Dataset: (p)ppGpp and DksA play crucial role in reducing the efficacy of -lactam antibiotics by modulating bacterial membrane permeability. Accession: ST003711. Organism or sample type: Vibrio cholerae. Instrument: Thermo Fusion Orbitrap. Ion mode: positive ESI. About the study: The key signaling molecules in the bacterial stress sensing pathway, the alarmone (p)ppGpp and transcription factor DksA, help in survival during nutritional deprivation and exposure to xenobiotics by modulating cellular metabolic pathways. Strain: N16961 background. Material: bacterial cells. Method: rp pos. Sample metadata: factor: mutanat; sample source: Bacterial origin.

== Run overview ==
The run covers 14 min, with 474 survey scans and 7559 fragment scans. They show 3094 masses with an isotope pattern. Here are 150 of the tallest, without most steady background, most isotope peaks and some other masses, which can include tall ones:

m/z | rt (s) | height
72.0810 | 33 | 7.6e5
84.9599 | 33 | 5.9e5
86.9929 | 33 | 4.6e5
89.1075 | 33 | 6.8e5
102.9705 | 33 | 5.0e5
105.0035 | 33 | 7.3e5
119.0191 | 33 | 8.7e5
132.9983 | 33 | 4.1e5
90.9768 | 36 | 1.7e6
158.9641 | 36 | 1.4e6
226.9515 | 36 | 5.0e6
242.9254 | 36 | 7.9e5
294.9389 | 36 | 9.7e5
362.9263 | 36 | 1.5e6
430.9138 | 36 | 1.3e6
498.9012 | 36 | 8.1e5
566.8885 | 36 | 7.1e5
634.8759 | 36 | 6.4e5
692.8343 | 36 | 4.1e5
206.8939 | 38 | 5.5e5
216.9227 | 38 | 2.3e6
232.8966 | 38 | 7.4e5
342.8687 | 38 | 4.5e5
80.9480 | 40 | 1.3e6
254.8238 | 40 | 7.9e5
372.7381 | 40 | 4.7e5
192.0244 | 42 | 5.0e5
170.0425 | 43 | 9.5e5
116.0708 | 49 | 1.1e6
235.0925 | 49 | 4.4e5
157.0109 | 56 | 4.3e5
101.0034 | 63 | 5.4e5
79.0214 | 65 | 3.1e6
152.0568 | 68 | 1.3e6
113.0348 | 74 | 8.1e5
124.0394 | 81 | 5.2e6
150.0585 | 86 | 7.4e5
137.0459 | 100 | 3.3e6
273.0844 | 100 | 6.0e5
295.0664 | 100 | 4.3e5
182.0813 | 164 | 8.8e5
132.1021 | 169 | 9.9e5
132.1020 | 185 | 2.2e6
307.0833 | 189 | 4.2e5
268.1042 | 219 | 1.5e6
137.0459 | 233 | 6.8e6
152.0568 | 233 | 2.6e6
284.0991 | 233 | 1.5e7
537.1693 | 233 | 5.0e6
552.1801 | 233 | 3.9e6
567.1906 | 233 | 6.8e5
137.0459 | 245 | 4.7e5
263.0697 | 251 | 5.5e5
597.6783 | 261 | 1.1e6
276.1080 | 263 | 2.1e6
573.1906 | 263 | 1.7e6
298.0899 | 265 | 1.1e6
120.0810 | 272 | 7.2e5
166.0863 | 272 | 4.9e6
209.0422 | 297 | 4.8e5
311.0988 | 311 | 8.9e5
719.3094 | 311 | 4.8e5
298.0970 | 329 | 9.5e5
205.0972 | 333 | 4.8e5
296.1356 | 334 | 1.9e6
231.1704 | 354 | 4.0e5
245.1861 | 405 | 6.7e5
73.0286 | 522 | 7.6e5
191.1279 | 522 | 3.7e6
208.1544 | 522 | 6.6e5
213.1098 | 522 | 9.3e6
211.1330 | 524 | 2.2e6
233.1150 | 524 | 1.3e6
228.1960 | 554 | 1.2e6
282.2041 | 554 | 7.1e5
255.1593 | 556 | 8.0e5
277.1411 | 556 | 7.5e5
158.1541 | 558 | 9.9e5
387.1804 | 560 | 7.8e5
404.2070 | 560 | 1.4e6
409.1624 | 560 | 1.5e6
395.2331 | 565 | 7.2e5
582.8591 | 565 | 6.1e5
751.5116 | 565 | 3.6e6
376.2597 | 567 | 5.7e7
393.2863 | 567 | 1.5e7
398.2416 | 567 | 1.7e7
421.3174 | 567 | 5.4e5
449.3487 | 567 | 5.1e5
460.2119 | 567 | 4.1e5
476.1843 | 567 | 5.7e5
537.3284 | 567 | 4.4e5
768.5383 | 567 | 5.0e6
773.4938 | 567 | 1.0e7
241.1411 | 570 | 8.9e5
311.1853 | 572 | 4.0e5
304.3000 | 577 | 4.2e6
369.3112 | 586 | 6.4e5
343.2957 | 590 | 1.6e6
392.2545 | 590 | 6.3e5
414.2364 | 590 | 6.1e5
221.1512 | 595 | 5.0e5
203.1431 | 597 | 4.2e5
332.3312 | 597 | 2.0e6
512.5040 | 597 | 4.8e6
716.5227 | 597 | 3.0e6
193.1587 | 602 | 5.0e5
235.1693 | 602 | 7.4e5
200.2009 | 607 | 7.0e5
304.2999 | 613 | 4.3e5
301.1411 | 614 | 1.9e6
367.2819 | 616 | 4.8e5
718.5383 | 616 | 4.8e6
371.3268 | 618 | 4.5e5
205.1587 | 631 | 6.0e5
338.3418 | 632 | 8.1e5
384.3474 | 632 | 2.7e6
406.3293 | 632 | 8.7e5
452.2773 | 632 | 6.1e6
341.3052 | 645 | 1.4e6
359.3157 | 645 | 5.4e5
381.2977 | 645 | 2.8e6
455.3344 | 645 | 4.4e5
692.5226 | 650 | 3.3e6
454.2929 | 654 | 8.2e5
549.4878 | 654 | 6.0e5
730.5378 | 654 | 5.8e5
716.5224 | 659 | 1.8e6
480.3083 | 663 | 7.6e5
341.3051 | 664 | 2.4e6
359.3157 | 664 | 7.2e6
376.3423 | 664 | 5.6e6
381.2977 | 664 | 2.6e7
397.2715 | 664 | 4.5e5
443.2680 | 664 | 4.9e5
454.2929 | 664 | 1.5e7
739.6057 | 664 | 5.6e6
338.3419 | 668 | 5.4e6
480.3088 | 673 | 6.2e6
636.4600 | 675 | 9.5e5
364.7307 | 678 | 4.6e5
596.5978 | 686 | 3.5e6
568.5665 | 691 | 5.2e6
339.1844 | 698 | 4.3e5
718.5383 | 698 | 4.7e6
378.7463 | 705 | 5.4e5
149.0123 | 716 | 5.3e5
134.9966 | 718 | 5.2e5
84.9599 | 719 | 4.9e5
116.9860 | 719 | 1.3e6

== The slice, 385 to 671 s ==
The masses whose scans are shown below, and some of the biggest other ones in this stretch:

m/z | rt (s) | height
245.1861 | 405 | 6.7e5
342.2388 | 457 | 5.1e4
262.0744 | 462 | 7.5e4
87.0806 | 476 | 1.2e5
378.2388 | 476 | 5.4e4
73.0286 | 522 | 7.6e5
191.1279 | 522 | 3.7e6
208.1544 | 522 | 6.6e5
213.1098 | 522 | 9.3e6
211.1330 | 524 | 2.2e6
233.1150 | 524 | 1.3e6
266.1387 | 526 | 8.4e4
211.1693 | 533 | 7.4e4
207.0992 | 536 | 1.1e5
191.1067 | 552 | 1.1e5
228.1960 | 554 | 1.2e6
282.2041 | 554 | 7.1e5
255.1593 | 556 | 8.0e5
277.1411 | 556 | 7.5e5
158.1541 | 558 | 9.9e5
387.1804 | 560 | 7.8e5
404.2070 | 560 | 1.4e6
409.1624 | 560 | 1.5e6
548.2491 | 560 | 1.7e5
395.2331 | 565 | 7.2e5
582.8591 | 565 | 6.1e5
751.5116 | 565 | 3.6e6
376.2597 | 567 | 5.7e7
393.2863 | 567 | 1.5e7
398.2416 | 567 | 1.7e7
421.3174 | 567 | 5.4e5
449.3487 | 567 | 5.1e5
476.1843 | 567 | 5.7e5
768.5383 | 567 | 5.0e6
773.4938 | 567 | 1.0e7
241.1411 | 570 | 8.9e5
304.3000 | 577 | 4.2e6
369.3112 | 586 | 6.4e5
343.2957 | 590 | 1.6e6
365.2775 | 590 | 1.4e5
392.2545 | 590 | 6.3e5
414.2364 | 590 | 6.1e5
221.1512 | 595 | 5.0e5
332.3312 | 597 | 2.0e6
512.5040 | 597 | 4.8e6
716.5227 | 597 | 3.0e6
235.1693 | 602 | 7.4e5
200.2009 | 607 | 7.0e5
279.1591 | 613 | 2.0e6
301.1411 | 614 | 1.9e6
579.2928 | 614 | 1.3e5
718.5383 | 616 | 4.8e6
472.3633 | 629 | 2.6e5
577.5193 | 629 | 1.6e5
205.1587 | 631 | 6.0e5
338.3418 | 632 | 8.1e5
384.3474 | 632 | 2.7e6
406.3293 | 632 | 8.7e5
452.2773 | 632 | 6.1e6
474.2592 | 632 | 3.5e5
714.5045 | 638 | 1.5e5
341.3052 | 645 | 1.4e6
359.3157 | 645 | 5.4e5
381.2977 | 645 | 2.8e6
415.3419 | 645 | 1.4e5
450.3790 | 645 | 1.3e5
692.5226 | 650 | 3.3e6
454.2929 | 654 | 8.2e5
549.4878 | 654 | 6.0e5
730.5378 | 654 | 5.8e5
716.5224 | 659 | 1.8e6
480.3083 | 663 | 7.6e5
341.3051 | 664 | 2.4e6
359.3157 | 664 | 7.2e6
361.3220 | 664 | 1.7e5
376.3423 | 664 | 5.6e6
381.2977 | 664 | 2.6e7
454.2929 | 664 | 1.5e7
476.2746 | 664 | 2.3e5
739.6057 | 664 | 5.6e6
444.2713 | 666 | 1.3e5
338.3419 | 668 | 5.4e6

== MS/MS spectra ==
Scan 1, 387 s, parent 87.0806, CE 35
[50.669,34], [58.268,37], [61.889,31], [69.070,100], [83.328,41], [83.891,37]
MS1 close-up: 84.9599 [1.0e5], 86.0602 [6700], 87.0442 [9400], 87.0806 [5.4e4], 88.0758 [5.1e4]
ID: Ion C5H11O+, likely [M+H]+ of C5H10O; structure open. Some main peaks are unassigned, so the spectrum may be mixed.

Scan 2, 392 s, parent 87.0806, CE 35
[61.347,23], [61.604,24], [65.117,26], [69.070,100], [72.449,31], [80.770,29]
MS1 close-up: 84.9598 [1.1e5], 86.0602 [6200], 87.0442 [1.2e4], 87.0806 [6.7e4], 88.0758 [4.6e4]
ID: The ion is C5H11O+. This scan alone may not settle the call. Some main peaks are unassigned, so the spectrum may be mixed.

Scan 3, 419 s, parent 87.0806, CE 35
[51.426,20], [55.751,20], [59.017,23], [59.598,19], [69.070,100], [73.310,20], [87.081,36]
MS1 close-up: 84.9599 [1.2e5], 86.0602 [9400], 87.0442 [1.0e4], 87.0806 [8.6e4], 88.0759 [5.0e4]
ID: The ion is C5H11O+.

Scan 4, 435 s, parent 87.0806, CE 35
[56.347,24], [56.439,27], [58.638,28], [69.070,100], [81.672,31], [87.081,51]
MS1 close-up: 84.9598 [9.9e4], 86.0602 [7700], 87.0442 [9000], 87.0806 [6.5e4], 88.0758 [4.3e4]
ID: The ion is C5H11O+. This scan alone may not settle the call.

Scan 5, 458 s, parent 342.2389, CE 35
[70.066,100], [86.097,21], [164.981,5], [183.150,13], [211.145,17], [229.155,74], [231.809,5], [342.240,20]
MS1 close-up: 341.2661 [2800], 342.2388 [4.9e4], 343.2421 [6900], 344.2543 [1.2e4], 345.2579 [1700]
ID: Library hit: diprotin A; C17H31N3O4; [M+H]+; CCC(C)C(N)C(=O)N1CCCC1C(=O)NC(C(=O)O)C(C)CC. No standard was run, so an isomer is possible.
Annotated peaks:
  70.066 = C4H8N+
  86.097 = C5H12N+
  183.150 = C10H19N2O+
  211.145 = C11H19N2O2+
  229.155 = C11H21N2O3+
  342.240 = C17H32N3O4+ (precursor)

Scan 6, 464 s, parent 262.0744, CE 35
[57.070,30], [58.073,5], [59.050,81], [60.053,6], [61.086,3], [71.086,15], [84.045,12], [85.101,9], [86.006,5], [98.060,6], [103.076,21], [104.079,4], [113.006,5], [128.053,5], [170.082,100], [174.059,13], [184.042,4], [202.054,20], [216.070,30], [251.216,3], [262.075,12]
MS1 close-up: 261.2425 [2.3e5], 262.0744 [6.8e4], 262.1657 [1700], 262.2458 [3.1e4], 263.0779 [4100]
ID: The ion is C10H16NO5S+. Likely class: Carboxylic acids and derivatives.
Annotated peaks:
  57.070 = C4H9+
  59.050 = C3H7O+
  71.086 = C5H11+
  84.045 = C4H6NO+
  85.101 = C6H13+
  86.006 = C3H4NS+
  98.060 = C5H8NO+
  103.076 = C5H11O2+
  113.006 = C5H5OS+
  128.053 = C6H10NS+
  170.082 = C8H12NO3+
  174.059 = C7H12NO2S+
  202.054 = C8H12NO3S+
  216.070 = C9H14NO3S+
  262.075 = C10H16NO5S+ (precursor)

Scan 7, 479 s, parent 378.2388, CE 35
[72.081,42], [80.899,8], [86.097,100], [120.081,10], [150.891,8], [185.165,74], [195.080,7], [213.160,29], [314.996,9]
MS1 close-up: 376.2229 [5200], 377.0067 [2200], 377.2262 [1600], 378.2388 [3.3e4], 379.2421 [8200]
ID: Ion C20H32N3O4+, likely [M+H]+ of C20H31N3O4; structure open. Likely class: Polypeptides.
Annotated peaks:
  72.081 = C4H10N+
  86.097 = C5H12N+
  120.081 = C8H10N+
  185.165 = C10H21N2O+
  213.160 = C11H21N2O2+
Chance of each structure for C20H31N3O4 [M+H]+:
  44% Ile-Val-Phe, CCC(C)C(N)C(=O)NC(C(=O)NC(Cc1ccccc1)C(=O)O)C(C)C
  4% Leu-Val-Phe, CC(C)CC(N)C(=O)NC(C(=O)NC(Cc1ccccc1)C(=O)O)C(C)C
  3% Val-Ile-Phe, CCC(C)C(NC(=O)C(N)C(C)C)C(=O)NC(Cc1ccccc1)C(=O)O
  49% other

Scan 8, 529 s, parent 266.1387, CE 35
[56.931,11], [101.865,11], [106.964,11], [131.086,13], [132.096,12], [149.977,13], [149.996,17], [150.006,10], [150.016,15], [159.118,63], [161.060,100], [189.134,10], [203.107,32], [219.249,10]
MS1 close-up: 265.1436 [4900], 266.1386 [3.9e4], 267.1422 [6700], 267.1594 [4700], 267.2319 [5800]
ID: Ion C14H20NO4+, likely [M+NH4]+ of C14H16O4; structure open.
Annotated peaks:
  131.086 = C10H11+
  159.118 = C12H15+
  161.060 = C10H9O2+
  203.107 = C13H15O2+

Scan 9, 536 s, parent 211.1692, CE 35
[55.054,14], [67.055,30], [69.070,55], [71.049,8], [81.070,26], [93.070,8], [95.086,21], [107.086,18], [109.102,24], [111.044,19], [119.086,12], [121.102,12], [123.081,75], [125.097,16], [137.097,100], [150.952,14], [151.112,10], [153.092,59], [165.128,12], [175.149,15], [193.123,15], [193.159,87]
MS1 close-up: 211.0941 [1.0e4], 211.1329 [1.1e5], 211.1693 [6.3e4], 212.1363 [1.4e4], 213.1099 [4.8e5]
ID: Ion C13H23O2+, likely [M+H]+ of C13H22O2; structure open.
Annotated peaks:
  55.054 = C4H7+
  67.055 = C5H7+
  69.070 = C5H9+
  71.049 = C4H7O+
  81.070 = C6H9+
  93.070 = C7H9+
  95.086 = C7H11+
  107.086 = C8H11+
  109.102 = C8H13+
  111.044 = C6H7O2+
  121.102 = C9H13+
  123.081 = C8H11O+
  125.097 = C8H13O+
  137.097 = C9H13O+
  151.112 = C10H15O+
  153.092 = C9H13O2+
  165.128 = C11H17O+
  175.149 = C13H19+
  193.159 = C13H21O+

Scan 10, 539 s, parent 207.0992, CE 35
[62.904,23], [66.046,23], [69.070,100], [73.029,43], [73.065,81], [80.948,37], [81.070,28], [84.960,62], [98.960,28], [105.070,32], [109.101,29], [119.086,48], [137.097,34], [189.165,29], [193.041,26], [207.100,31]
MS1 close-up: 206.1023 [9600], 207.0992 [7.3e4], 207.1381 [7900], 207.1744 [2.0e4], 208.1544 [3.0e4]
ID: The ion is C10H16NaO3+. Another ion of the same compound would help confirm this.
Annotated peaks:
  69.070 = C5H9+
  73.029 = C3H5O2+
  73.065 = C4H9O+
  81.070 = C6H9+
  105.070 = C8H9+
  109.101 = C8H13+
  119.086 = C9H11+
  137.097 = C9H13O+
  207.100 = C10H16NaO3+ (precursor)

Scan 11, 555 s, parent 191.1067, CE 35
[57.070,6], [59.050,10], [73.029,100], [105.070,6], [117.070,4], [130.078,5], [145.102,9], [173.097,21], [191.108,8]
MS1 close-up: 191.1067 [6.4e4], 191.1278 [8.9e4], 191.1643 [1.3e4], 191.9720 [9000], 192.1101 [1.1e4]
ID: The ion is C12H15O2+.
Annotated peaks:
  57.070 = C4H9+
  59.050 = C3H7O+
  73.029 = C3H5O2+
  105.070 = C8H9+
  145.102 = C11H13+
  173.097 = C12H13O+
  191.108 = C12H15O2+ (precursor)

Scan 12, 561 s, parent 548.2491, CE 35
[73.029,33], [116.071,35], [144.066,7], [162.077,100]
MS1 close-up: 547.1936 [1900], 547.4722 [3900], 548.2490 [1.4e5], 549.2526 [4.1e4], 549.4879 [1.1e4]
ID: Level 4: C28H38NO10+.
Annotated peaks:
  73.029 = C3H5O2+
  162.077 = C6H12NO4+

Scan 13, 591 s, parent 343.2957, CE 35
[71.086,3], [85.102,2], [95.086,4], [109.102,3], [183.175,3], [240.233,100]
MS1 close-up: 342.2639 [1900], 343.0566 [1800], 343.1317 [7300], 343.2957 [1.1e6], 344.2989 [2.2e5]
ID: Lauramidopropyl betaine, C19H38N2O3, [M+H]+, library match (level 2). SMILES CCCCCCCCCCCC(=O)NCCC[N+](C)(C)CC(=O)[O-] Chain isomers are possible.
Annotated peaks:
  71.086 = C5H11+
  85.102 = C6H13+
  95.086 = C7H11+
  109.102 = C8H13+
  183.175 = C12H23O+
  240.233 = C15H30NO+

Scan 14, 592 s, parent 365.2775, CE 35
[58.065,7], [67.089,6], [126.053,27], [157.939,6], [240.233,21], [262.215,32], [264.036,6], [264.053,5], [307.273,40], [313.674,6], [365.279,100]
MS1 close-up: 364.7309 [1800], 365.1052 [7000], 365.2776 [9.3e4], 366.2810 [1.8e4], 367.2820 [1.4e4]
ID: Comes out with scan 13, and together they fit one molecule, C19H38N2O3, as [M+H]+ there and [M+Na]+ here. [M+Na]+ of C19H38N2O3: Lauramidopropyl betaine, CCCCCCCCCCCC(=O)NCCC[N+](C)(C)CC(=O)[O-], or an isomer much like it. Likely class: Carboxylic acids and derivatives.
Annotated peaks:
  58.065 = C3H8N+
  126.053 = C4H9NNaO2+
  240.233 = C15H30NO+
  262.215 = C15H29NNaO+
  307.273 = C17H36N2NaO+
  365.279 = C19H38N2NaO3+ (precursor)

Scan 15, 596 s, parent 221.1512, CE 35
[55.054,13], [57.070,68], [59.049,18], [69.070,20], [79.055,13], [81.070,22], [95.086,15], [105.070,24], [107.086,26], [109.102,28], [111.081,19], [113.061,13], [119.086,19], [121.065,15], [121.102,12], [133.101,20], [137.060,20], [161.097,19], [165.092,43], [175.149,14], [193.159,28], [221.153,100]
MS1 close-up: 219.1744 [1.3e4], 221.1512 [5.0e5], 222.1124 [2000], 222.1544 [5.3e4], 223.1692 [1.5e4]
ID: The ion is C12H22NaO2+. Another ion of the same compound would help confirm this.
Annotated peaks:
  55.054 = C4H7+
  57.070 = C4H9+
  59.049 = C3H7O+
  69.070 = C5H9+
  79.055 = C6H7+
  81.070 = C6H9+
  95.086 = C7H11+
  105.070 = C8H9+
  107.086 = C8H11+
  109.102 = C8H13+
  111.081 = C7H11O+
  113.061 = C6H9O2+
  119.086 = C9H11+
  121.102 = C9H13+
  133.101 = C10H13+
  221.153 = C12H22NaO2+ (precursor)

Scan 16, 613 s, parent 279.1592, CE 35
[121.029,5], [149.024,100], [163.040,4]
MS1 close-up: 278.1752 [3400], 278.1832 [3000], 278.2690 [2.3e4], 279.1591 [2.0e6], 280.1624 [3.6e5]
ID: [M+H]+ of C16H22O4; a weak lead is Dibutyl phthalate, CCCCOC(=O)c1ccccc1C(=O)OCCCC or something close to it. Likely class: Benzene and substituted derivatives.
Annotated peaks:
  121.029 = C7H5O2+
  149.024 = C8H5O3+

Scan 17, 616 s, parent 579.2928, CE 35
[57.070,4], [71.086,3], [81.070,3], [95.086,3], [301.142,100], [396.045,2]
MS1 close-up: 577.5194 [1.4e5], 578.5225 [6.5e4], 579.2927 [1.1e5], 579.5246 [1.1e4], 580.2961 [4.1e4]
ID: Appears at about the same time as scan 16, and the two masses fit one molecule, C16H22O4, as [M+H]+ there and [2M+Na]+ here. The ion is then C32H44NaO8+.
Annotated peaks:
  301.142 = C16H22NaO4+

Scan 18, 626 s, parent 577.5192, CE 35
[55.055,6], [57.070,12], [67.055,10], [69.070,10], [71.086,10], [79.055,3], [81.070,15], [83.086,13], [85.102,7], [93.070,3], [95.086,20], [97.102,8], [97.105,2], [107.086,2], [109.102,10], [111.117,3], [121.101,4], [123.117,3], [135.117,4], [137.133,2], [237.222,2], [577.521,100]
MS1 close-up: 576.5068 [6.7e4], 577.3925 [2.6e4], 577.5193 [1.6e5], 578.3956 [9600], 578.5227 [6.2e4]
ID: The ion is C37H69O4+. Likely class: Glycerolipids.
Annotated peaks:
  55.055 = C4H7+
  57.070 = C4H9+
  67.055 = C5H7+
  69.070 = C5H9+
  71.086 = C5H11+
  79.055 = C6H7+
  81.070 = C6H9+
  83.086 = C6H11+
  85.102 = C6H13+
  93.070 = C7H9+
  95.086 = C7H11+
  97.102 = C7H13+
  107.086 = C8H11+
  109.102 = C8H13+
  111.117 = C8H15+
  121.101 = C9H13+
  123.117 = C9H15+
  135.117 = C10H15+
  137.133 = C10H17+
  237.222 = C16H29O+
  577.521 = C37H69O4+ (precursor)

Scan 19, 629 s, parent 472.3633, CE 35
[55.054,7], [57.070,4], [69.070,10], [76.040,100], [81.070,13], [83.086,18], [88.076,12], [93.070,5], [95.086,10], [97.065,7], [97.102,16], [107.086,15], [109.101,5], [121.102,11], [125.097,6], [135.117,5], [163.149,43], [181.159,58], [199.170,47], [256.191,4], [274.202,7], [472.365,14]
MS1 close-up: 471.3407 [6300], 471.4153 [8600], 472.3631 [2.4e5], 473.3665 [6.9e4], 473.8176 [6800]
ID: Best ion formula, uncertain: C26H50NO6+.
Annotated peaks:
  55.054 = C4H7+
  57.070 = C4H9+
  69.070 = C5H9+
  76.040 = C2H6NO2+
  81.070 = C6H9+
  83.086 = C6H11+
  88.076 = C4H10NO+
  93.070 = C7H9+
  95.086 = C7H11+
  97.065 = C6H9O+
  97.102 = C7H13+
  107.086 = C8H11+
  109.101 = C8H13+
  121.102 = C9H13+
  125.097 = C8H13O+
  135.117 = C10H15+
  163.149 = C12H19+
  181.159 = C12H21O+
  199.170 = C12H23O2+
  274.202 = C14H28NO4+
  472.365 = C26H50NO6+ (precursor)

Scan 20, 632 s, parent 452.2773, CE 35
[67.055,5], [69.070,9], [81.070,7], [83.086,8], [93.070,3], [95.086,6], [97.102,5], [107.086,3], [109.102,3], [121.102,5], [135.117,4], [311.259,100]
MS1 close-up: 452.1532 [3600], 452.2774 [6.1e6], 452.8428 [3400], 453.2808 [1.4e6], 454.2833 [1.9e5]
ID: Lipid: LPE 16:1 (C21H42NO7P, [M+H]+).
Annotated peaks:
  67.055 = C5H7+
  69.070 = C5H9+
  81.070 = C6H9+
  83.086 = C6H11+
  95.086 = C7H11+
  97.102 = C7H13+
  121.102 = C9H13+
  135.117 = C10H15+
  311.259 = C19H35O3+

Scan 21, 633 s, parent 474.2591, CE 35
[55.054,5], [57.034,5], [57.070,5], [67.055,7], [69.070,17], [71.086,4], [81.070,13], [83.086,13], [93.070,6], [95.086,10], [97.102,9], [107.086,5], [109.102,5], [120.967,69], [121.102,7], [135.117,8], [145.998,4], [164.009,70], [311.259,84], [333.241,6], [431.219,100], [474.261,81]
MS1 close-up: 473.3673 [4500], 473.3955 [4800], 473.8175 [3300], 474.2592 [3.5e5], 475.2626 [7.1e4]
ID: Comes out with scan 20, and together they fit one molecule, C21H42NO7P, as [M+H]+ there and [M+Na]+ here. The ion is then C21H42NNaO7P+.
Annotated peaks:
  55.054 = C4H7+
  57.034 = C3H5O+
  57.070 = C4H9+
  67.055 = C5H7+
  69.070 = C5H9+
  81.070 = C6H9+
  83.086 = C6H11+
  93.070 = C7H9+
  95.086 = C7H11+
  97.102 = C7H13+
  107.086 = C8H11+
  109.102 = C8H13+
  121.102 = C9H13+
  135.117 = C10H15+
  164.009 = C2H8NNaO4P+
  311.259 = C19H35O3+
  333.241 = C19H34NaO3+
  431.219 = C19H37NaO7P+
  474.261 = C21H42NNaO7P+ (precursor)

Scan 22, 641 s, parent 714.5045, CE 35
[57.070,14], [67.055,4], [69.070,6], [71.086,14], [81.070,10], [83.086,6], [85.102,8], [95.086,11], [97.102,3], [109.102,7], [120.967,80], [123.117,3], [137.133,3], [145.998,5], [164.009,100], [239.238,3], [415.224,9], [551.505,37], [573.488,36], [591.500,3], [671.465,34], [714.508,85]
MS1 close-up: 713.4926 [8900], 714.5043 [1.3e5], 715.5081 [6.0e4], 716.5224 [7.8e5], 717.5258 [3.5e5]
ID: Ion C37H74NNaO8P+, likely [M+Na]+ of C37H74NO8P; structure open. Likely class: Glycerophospholipids.
Annotated peaks:
  57.070 = C4H9+
  69.070 = C5H9+
  71.086 = C5H11+
  81.070 = C6H9+
  83.086 = C6H11+
  85.102 = C6H13+
  95.086 = C7H11+
  109.102 = C8H13+
  145.998 = C2H6NNaO3P+
  164.009 = C2H8NNaO4P+
  415.224 = C19H37NaO6P+
  573.488 = C35H66NaO4+
  671.465 = C35H69NaO8P+
  714.508 = C37H74NNaO8P+ (precursor)

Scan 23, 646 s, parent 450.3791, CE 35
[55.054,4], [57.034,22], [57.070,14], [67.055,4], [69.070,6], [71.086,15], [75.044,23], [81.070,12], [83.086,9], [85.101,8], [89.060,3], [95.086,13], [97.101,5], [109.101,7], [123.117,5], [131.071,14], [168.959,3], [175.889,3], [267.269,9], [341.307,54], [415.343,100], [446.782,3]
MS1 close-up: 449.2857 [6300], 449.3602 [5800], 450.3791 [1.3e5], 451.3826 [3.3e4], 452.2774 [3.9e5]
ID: [M+NH4]+ of C24H48O6; a weak lead is 3-(2,3-Dihydroxypropoxy)-2-hydroxypropyl stearate, CCCCCCCCCCCCCCCCCC(=O)OCC(O)COCC(O)CO or something close to it. Likely class: Glycerolipids.
Annotated peaks:
  57.034 = C3H5O+
  57.070 = C4H9+
  67.055 = C5H7+
  69.070 = C5H9+
  71.086 = C5H11+
  75.044 = C3H7O2+
  81.070 = C6H9+
  83.086 = C6H11+
  85.101 = C6H13+
  95.086 = C7H11+
  97.101 = C7H13+
  109.101 = C8H13+
  123.117 = C9H15+
  131.071 = C6H11O3+
  341.307 = C21H41O3+
  415.343 = C24H47O5+

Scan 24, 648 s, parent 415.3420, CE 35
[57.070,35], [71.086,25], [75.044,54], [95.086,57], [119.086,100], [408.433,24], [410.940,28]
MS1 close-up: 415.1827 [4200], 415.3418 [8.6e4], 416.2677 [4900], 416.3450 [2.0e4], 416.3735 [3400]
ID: Elutes with scan 23, and together they fit one molecule, C24H48O6, as [M+NH4]+ there and [M+H-H2O]+ here. So this ion is probably C24H47O5+.
Annotated peaks:
  57.070 = C4H9+
  71.086 = C5H11+
  75.044 = C3H7O2+
  95.086 = C7H11+
  119.086 = C9H11+

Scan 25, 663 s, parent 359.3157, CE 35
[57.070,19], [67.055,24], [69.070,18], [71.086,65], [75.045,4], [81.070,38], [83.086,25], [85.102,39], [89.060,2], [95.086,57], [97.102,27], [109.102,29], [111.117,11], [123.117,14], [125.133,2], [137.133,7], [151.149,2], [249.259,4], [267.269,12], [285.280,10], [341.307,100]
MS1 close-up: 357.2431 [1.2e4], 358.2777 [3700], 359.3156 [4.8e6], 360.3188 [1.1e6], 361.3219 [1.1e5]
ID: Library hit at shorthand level: MG 18:0 | C21H42O4 | [M+H]+. Branching and the place of the chain on the backbone are not determined. Class: monoacylglycerol.
Annotated peaks:
  57.070 = C4H9+
  67.055 = C5H7+
  69.070 = C5H9+
  71.086 = C5H11+
  75.045 = C3H7O2+
  81.070 = C6H9+
  83.086 = C6H11+
  85.102 = C6H13+
  95.086 = C7H11+
  97.102 = C7H13+
  109.102 = C8H13+
  111.117 = C8H15+
  123.117 = C9H15+
  125.133 = C9H17+
  137.133 = C10H17+
  151.149 = C11H19+
  249.259 = C18H33+
  267.269 = C18H35O+
  285.280 = C18H37O2+
  341.307 = C21H41O3+

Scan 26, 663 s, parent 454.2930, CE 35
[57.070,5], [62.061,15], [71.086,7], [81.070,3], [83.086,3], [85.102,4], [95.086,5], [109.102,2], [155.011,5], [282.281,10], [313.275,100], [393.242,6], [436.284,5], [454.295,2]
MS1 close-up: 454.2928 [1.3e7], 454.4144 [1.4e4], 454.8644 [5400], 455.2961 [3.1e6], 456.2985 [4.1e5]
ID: Lipid: LPE 16:0 (C21H44NO7P, [M+H]+).
Annotated peaks:
  57.070 = C4H9+
  62.061 = C2H8NO+
  71.086 = C5H11+
  85.102 = C6H13+
  95.086 = C7H11+
  155.011 = C3H8O5P+
  282.281 = C18H36NO+
  313.275 = C19H37O3+
  393.242 = C19H38O6P+
  436.284 = C21H43NO6P+
  454.295 = C21H45NO7P+ (precursor)

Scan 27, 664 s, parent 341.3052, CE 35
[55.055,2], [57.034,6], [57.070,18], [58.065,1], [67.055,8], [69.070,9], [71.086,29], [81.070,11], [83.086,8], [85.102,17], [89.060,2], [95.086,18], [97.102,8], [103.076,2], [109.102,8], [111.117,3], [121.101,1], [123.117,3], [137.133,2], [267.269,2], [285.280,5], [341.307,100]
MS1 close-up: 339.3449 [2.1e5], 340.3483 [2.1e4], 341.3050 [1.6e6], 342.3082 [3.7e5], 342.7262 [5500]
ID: Elutes with scan 25, and the two masses fit one molecule, C21H42O4, as [M+H]+ there and [M+H-H2O]+ here. So this ion is probably C21H41O3+.
Annotated peaks:
  55.055 = C4H7+
  57.034 = C3H5O+
  57.070 = C4H9+
  67.055 = C5H7+
  69.070 = C5H9+
  71.086 = C5H11+
  81.070 = C6H9+
  83.086 = C6H11+
  85.102 = C6H13+
  95.086 = C7H11+
  97.102 = C7H13+
  103.076 = C5H11O2+
  109.102 = C8H13+
  111.117 = C8H15+
  123.117 = C9H15+
  137.133 = C10H17+
  267.269 = C18H35O+
  285.280 = C18H37O2+
  341.307 = C21H41O3+ (precursor)

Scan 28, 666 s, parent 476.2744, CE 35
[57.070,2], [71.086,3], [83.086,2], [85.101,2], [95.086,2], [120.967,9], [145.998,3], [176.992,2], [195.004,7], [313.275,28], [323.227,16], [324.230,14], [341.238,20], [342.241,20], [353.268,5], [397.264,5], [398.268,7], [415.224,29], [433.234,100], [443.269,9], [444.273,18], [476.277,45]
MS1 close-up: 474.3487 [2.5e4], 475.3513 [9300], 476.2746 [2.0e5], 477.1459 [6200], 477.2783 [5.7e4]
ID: Comes out with scan 26, and together they fit one molecule, C21H44NO7P, as [M+H]+ there and [M+Na]+ here. Level 3: C21H44NO7P | [M+Na]+ | LPE 16:0 or isomer. Class: lysophosphatidylethanolamine.
Annotated peaks:
  57.070 = C4H9+
  71.086 = C5H11+
  83.086 = C6H11+
  85.101 = C6H13+
  95.086 = C7H11+
  145.998 = C2H6NNaO3P+
  176.992 = C3H7NaO5P+
  195.004 = C3H9NaO6P+
  313.275 = C19H37O3+
  353.268 = C19H38NaO4+
  415.224 = C19H37NaO6P+
  433.234 = C19H39NaO7P+
  476.277 = C21H44NNaO7P+ (precursor)

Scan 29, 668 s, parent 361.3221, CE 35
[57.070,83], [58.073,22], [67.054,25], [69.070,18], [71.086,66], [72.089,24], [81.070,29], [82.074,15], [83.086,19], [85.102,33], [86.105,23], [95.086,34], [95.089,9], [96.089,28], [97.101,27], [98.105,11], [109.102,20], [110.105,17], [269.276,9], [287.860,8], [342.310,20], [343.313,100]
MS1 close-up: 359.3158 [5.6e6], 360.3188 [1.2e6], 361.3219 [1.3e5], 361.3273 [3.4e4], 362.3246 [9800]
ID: Neutral losses: H2O to 343.313. Formula candidates: C23H41N2O+, score 0.89. If right, neutral C23H40N2O, [M+H]+. If C23H41N2O+: assigned ions: 343.313 C23H39N2+, 109.102 C8H13+, 97.101 C7H13+, 95.086 C7H11+, 85.102 C6H13+, 83.086 C6H11+, 81.070 C6H9+, 71.086 C5H11+, 69.070 C5H9+, 67.054 C5H7+, 57.070 C4H9+.

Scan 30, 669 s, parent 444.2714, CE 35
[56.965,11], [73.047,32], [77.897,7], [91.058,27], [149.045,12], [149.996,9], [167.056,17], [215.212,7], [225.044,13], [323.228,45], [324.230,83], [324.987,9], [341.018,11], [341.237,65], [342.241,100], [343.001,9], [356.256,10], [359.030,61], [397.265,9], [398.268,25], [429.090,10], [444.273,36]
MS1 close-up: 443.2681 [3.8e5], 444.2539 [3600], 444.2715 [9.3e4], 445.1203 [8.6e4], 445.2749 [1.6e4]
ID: Neutral losses: CH2O2 to 398.268. By mass alone: 149.045 C5H9O5+.

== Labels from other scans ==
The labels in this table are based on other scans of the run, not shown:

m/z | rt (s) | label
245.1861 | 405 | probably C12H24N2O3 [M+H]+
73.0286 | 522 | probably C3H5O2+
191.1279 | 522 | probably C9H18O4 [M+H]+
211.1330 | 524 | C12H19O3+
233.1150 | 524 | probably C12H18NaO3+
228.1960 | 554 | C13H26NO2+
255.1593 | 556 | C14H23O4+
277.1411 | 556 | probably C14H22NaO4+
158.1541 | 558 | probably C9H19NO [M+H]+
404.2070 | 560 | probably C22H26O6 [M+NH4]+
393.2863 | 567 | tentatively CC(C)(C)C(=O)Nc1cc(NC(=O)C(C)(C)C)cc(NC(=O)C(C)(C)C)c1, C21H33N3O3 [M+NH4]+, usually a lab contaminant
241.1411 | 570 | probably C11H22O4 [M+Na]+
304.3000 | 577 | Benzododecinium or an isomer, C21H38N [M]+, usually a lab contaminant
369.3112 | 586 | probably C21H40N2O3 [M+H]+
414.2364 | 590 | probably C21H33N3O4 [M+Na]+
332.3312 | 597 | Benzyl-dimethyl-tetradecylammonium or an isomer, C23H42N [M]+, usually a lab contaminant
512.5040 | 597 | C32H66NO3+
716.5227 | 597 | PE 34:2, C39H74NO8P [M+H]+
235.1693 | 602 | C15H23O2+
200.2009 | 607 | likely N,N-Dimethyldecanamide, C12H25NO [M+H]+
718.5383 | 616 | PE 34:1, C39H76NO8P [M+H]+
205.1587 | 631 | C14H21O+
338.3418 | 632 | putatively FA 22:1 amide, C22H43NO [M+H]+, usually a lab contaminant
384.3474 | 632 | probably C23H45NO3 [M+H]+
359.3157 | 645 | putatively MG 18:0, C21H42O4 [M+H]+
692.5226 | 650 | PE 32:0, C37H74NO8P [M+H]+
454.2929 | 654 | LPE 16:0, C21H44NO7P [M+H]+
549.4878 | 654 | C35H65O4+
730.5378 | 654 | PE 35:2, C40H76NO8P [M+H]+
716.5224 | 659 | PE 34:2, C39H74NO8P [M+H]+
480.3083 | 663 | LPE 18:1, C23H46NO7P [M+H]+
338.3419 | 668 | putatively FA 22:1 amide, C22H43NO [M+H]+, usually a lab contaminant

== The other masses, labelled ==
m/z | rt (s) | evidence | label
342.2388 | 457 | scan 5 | putatively diprotin A or an isomer, C17H31N3O4 [M+H]+
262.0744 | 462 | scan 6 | C10H16NO5S+
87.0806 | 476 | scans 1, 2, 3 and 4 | probably C5H10O [M+H]+ (the spectrum may be mixed)
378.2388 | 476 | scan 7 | probably C20H31N3O4 [M+H]+
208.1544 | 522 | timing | probably [M+NH4]+ of the molecule that gives 191.1279 (C9H18O4)
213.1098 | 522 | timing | probably [M+Na]+ of the molecule that gives 191.1279 (C9H18O4)
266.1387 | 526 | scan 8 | probably C14H16O4 [M+NH4]+
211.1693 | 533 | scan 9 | probably C13H22O2 [M+H]+
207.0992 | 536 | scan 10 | probably C10H16NaO3+
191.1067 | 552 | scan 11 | C12H15O2+
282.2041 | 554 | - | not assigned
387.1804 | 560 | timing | probably [M+H]+ of the molecule that gives 404.2070 (C22H26O6)
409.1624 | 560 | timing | probably [M+Na]+ of the molecule that gives 404.2070 (C22H26O6)
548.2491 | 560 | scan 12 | C28H38NO10+
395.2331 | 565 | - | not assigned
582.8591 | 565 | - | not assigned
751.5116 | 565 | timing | probably [2M+H]+ of the molecule that gives 393.2863 (C21H33N3O3), usually a lab contaminant
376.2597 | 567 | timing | probably [M+H]+ of the molecule that gives 393.2863 (C21H33N3O3), usually a lab contaminant
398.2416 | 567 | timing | probably [M+Na]+ of the molecule that gives 393.2863 (C21H33N3O3), usually a lab contaminant
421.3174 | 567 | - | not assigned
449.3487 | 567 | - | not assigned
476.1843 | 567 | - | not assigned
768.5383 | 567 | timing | probably [2M+NH4]+ of the molecule that gives 393.2863 (C21H33N3O3), usually a lab contaminant
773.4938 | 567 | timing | probably [2M+Na]+ of the molecule that gives 393.2863 (C21H33N3O3), usually a lab contaminant
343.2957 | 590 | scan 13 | putatively Lauramidopropyl betaine or an isomer, C19H38N2O3 [M+H]+, usually a lab contaminant
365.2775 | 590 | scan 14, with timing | probably [M+Na]+ of the molecule that gives 343.2957 (putatively Lauramidopropyl betaine or an isomer), usually a lab contaminant
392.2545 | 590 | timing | probably [M+H]+ of the molecule that gives 414.2364 (C21H33N3O4)
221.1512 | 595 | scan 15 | probably C12H22NaO2+
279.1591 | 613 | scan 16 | tentatively Dibutyl phthalate or an isomer, C16H22O4 [M+H]+, usually a lab contaminant
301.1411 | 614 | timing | probably [M+Na]+ of the molecule that gives 279.1591 (tentatively Dibutyl phthalate or an isomer), usually a lab contaminant
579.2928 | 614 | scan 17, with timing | probably [2M+Na]+ of the molecule that gives 279.1591 (tentatively Dibutyl phthalate or an isomer), usually a lab contaminant
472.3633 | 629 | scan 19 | tentatively C26H50NO6+
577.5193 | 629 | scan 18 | C37H69O4+
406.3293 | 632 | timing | probably [M+Na]+ of the molecule that gives 384.3474 (C23H45NO3)
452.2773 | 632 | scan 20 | LPE 16:1, C21H42NO7P [M+H]+
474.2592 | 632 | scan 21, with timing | probably [M+Na]+ of the molecule that gives 452.2773 (LPE 16:1)
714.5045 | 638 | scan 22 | probably C37H74NO8P [M+Na]+
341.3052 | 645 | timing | probably [M+H-H2O]+ of the molecule that gives 359.3157 (putatively MG 18:0)
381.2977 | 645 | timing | probably [M+Na]+ of the molecule that gives 359.3157 (putatively MG 18:0)
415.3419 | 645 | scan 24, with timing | probably [M+H-H2O]+ of the molecule that gives 450.3790 (C24H48O6), usually a lab contaminant
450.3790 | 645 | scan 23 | tentatively 3-(2,3-Dihydroxypropoxy)-2-hydroxypropyl stearate or an isomer, C24H48O6 [M+NH4]+, usually a lab contaminant
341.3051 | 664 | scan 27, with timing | probably [M+H-H2O]+ of the molecule that gives 359.3157 (putatively MG 18:0)
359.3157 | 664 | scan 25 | putatively MG 18:0, C21H42O4 [M+H]+
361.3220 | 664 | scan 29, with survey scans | probably an isotope peak of 359.3157
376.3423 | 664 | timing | probably [M+NH4]+ of the molecule that gives 359.3157 (putatively MG 18:0)
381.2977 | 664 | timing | probably [M+Na]+ of the molecule that gives 359.3157 (putatively MG 18:0)
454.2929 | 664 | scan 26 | LPE 16:0, C21H44NO7P [M+H]+
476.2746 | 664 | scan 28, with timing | probably [M+Na]+ of the molecule that gives 454.2929 (LPE 16:0)
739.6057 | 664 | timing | probably [2M+Na]+ of the molecule that gives 359.3157 (putatively MG 18:0)
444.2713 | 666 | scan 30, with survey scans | probably an isotope peak of 443.2680

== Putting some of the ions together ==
- At 522 s, 3 masses probably come from one molecule, C9H18O4: 191.1279 [M+H]+, 213.1098 [M+Na]+ and 208.1544 [M+NH4]+.
- At 560 s, 3 masses probably come from one molecule, C22H26O6: 404.2070 [M+NH4]+, 387.1804 [M+H]+ and 409.1624 [M+Na]+.
- At 567 s, 6 masses probably come from one molecule, tentatively CC(C)(C)C(=O)Nc1cc(NC(=O)C(C)(C)C)cc(NC(=O)C(C)(C)C)c1 (C21H33N3O3), usually a lab contaminant: 393.2863 [M+NH4]+, 376.2597 [M+H]+, 398.2416 [M+Na]+, 751.5116 [2M+H]+, 773.4938 [2M+Na]+ and 768.5383 [2M+NH4]+.
- At 590 s, 2 masses probably come from one molecule, putatively Lauramidopropyl betaine or an isomer (C19H38N2O3), usually a lab contaminant: 343.2957 [M+H]+ and 365.2775 [M+Na]+.
- At 590 s, 2 masses probably come from one molecule, C21H33N3O4: 414.2364 [M+Na]+ and 392.2545 [M+H]+.
- At 613 s, 3 masses probably come from one molecule, tentatively Dibutyl phthalate or an isomer (C16H22O4), usually a lab contaminant: 279.1591 [M+H]+, 301.1411 [M+Na]+ and 579.2928 [2M+Na]+.
- At 632 s, 2 masses probably come from one molecule, LPE 16:1 (C21H42NO7P): 452.2773 [M+H]+ and 474.2592 [M+Na]+.
- At 632 s, 2 masses probably come from one molecule, C23H45NO3: 384.3474 [M+H]+ and 406.3293 [M+Na]+.
- At 645 s, 3 masses probably come from one molecule, putatively MG 18:0 (C21H42O4): 359.3157 [M+H]+, 381.2977 [M+Na]+ and 341.3052 [M+H-H2O]+.
- At 645 s, 2 masses probably come from one molecule, tentatively 3-(2,3-Dihydroxypropoxy)-2-hydroxypropyl stearate or an isomer (C24H48O6), usually a lab contaminant: 450.3790 [M+NH4]+ and 415.3419 [M+H-H2O]+.
- At 664 s, 2 masses probably come from one molecule, LPE 16:0 (C21H44NO7P): 454.2929 [M+H]+ and 476.2746 [M+Na]+.
- At 664 s, 5 masses probably come from one molecule, putatively MG 18:0 (C21H42O4): 359.3157 [M+H]+, 381.2977 [M+Na]+, 376.3423 [M+NH4]+, 341.3051 [M+H-H2O]+ and 739.6057 [2M+Na]+.